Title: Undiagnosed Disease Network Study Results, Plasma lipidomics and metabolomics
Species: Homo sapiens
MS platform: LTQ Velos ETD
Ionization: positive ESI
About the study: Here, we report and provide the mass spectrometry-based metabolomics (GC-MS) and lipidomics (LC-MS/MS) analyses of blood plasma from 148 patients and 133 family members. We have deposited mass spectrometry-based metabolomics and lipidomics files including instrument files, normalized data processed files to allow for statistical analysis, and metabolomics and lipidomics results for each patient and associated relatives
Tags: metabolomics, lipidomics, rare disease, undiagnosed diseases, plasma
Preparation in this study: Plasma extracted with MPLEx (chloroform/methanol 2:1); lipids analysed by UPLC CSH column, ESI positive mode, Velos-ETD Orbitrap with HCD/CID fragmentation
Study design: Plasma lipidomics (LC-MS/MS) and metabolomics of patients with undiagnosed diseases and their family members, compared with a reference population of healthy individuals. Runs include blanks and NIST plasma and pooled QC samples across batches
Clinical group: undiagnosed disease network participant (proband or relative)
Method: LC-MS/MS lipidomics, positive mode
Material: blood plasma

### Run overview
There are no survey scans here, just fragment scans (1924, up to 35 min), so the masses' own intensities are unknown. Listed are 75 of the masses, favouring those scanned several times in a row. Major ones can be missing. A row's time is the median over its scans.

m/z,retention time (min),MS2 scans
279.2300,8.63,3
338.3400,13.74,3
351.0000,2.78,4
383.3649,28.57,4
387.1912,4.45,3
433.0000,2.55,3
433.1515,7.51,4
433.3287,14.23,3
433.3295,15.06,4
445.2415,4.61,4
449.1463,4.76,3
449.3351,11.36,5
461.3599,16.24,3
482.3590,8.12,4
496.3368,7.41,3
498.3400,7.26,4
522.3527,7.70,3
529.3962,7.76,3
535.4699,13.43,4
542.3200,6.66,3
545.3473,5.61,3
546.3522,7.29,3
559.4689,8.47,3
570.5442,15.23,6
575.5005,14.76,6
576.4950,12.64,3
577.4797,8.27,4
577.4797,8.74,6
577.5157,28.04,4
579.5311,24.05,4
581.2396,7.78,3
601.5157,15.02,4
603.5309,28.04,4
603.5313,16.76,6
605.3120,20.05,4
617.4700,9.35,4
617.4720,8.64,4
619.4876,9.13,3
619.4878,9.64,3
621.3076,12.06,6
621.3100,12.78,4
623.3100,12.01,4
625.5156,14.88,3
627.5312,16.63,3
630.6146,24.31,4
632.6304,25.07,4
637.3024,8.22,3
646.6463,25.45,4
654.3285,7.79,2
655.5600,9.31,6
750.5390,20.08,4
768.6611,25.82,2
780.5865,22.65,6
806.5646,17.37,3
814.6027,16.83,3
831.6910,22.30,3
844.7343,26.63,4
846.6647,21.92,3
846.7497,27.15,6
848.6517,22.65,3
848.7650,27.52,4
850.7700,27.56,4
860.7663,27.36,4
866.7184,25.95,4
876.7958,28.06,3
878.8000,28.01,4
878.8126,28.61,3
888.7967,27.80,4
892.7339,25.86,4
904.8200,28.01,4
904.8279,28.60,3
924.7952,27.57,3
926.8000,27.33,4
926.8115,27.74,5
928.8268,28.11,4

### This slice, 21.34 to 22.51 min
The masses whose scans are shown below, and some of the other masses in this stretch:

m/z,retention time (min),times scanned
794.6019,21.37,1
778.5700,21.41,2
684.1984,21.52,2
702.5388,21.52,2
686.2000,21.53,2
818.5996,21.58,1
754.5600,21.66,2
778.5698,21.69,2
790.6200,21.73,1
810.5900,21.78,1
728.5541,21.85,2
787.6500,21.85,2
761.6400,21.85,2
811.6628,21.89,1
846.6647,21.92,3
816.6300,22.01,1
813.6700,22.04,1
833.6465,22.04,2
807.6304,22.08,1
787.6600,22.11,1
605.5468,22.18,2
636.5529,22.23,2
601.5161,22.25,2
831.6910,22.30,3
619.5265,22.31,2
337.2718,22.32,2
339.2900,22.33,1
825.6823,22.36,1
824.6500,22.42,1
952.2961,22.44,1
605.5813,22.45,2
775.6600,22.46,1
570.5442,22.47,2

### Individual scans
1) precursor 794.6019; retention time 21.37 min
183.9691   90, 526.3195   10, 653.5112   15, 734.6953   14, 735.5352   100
Ion formula probably C46H85NO7P+.

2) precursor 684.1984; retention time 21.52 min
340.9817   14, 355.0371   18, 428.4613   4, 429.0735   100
Likely siloxane background ion. A better scan would help confirm this.

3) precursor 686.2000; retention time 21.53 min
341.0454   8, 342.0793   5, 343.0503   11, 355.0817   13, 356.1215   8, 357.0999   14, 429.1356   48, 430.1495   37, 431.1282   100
Likely siloxane background ion. A better scan would help confirm this.

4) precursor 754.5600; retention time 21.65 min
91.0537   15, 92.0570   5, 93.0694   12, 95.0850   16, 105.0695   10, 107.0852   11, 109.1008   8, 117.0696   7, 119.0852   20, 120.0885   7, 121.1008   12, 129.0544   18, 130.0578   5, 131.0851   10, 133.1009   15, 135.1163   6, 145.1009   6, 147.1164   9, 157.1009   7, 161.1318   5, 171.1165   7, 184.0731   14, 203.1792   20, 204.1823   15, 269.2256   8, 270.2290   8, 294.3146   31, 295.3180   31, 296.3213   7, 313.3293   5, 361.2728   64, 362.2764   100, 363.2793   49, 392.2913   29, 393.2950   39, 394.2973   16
By mass alone: 171.1165 C13H15+, 161.1318 C12H17+, 157.1009 C12H13+, 147.1164 C11H15+, 145.1009 C11H13+, 135.1163 C10H15+, 133.1009 C10H13+, 131.0851 C10H11+, 129.0544 C6H9O3+, 121.1008 C9H13+, 119.0852 C9H11+, 117.0696 C9H9+, 109.1008 C8H13+, 107.0852 C8H11+, 105.0695 C8H9+, 95.0850 C7H11+, 93.0694 C7H9+, 91.0537 C7H7+.

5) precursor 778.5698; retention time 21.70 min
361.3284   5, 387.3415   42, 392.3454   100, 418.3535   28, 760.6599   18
Ion formula C45H81NO7P+; adduct and structure open. A better scan would help confirm this.

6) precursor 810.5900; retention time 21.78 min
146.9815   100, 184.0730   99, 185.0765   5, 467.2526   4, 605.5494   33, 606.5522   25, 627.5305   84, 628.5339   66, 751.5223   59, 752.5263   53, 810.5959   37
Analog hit: PC 34:1 | [M+Na]+ | delta +28.0313 | +C2H4. Likely C44H86NO8P, observed as [M+Na]+. Suggests C2H4 more (chain two carbons longer, or two methyls). Treat the relationship as a lead only.
Peak formulas, by exact mass:
146.9815 = C2H5NaO4P+
751.5223 = C41H77NaO8P+ (loss of C3H9N)
810.5959 = C44H86NNaO8P+ precursor

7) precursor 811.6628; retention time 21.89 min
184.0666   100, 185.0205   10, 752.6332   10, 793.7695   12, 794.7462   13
Ion formula probably C47H92N2O6P+. A better scan would help confirm this.

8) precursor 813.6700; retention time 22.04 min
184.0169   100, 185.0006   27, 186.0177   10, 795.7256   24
Ion formula probably C47H92N2O6P+. What was isolated is the M+2 isotope of that ion.

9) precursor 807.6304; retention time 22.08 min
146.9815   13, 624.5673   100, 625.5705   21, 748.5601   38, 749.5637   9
A weak lead: SM 40:2;O2, C45H89N2O6P, [M+Na]+.
Peak formulas, by exact mass:
146.9815 = C2H5NaO4P+
748.5601 = C42H80NNaO6P+ (loss of C3H9N)

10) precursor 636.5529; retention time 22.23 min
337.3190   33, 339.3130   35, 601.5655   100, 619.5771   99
Likely inorganic or metal-containing ion.

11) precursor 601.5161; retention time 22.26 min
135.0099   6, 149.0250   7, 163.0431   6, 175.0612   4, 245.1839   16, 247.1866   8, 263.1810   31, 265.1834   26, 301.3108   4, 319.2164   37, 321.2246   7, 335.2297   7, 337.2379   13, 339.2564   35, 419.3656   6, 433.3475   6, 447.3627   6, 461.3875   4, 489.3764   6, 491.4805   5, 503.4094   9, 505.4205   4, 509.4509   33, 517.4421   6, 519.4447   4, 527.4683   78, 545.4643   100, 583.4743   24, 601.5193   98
Ion formula probably C39H69O4+. A better scan would help confirm this. Some main peaks are unassigned, so the spectrum may be mixed.

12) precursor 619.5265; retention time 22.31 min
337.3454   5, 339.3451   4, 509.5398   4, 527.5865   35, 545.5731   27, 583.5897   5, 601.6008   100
Ion formula probably C39H71O5+. A better scan would help confirm this. Some main peaks are unassigned, so the spectrum may be mixed.

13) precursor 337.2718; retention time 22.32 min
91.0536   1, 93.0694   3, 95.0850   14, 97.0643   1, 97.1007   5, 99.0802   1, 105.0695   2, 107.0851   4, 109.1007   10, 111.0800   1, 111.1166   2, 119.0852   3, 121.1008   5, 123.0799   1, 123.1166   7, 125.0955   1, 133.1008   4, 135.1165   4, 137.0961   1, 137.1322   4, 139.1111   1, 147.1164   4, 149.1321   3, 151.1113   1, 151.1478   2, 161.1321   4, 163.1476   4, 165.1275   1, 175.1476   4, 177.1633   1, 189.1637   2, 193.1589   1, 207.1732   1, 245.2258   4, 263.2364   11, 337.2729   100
A weak lead: MG 18:2, C21H38O4, [M+H-H2O]+.
Peak formulas, by exact mass:
91.0536 = C7H7+
93.0694 = C7H9+
95.0850 = C7H11+
97.0643 = C6H9O+
97.1007 = C7H13+
99.0802 = C6H11O+
105.0695 = C8H9+
107.0851 = C8H11+
109.1007 = C8H13+
111.0800 = C7H11O+
111.1166 = C8H15+
119.0852 = C9H11+
121.1008 = C9H13+
123.0799 = C8H11O+
123.1166 = C9H15+
125.0955 = C8H13O+
133.1008 = C10H13+
135.1165 = C10H15+
137.0961 = C9H13O+
137.1322 = C10H17+
139.1111 = C9H15O+
147.1164 = C11H15+
149.1321 = C11H17+
151.1113 = C10H15O+
151.1478 = C11H19+
161.1321 = C12H17+
163.1476 = C12H19+
165.1275 = C11H17O+
175.1476 = C13H19+
177.1633 = C13H21+
189.1637 = C14H21+
193.1589 = C13H21O+
207.1732 = C14H23O+
245.2258 = C18H29+ (loss of C3H8O3)
263.2364 = C18H31O+ (loss of C3H6O2)
337.2729 = C21H37O3+ precursor

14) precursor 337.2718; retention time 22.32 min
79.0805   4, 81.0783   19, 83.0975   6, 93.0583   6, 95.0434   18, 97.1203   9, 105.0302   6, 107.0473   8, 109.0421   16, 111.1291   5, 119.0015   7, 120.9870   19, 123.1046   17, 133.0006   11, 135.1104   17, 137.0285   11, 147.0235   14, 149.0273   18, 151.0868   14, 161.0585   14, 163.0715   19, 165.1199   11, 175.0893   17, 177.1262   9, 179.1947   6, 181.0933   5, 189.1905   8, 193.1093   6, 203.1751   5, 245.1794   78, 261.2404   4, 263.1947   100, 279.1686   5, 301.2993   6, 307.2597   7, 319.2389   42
Ion formula probably C21H37O3+. Some main peaks are unassigned, so the spectrum may be mixed.

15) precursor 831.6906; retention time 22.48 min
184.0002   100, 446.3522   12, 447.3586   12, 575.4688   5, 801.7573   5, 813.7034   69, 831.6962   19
Likely formula C47H95N2O7P ([M+H]+, ion C47H96N2O7P+). A better scan would help confirm this.
Peak formulas, by exact mass:
184.0002 = C3H7NO6P+
447.3586 = C25H52O4P+
831.6962 = C47H96N2O7P+ precursor

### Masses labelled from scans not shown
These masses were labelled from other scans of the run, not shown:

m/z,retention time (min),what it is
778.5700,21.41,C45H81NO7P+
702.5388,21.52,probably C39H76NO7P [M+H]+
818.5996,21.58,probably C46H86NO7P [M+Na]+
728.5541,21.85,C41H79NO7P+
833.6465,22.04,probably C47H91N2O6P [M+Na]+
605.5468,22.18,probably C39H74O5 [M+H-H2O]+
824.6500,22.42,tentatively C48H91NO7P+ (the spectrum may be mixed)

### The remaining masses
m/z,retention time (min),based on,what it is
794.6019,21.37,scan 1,tentatively C46H85NO7P+
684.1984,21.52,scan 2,probably a siloxane background ion
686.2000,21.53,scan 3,probably a siloxane background ion
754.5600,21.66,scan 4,unknown
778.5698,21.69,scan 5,probably C45H81NO7P+
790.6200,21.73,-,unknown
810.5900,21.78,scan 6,probably C44H86NO8P [M+Na]+
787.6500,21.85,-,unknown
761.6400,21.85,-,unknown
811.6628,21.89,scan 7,tentatively C47H92N2O6P+
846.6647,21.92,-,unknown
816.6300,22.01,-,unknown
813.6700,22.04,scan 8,perhaps an isotope peak of C47H92N2O6P+
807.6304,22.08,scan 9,"tentatively SM 40:2;O2, C45H89N2O6P [M+Na]+"
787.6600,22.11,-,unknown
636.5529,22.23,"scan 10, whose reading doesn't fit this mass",unknown
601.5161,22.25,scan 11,tentatively C39H69O4+ (the spectrum may be mixed)
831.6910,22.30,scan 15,probably C47H95N2O7P [M+H]+
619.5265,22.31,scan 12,tentatively C39H71O5+ (the spectrum may be mixed)
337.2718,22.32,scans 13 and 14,"tentatively MG 18:2, C21H38O4 [M+H-H2O]+"
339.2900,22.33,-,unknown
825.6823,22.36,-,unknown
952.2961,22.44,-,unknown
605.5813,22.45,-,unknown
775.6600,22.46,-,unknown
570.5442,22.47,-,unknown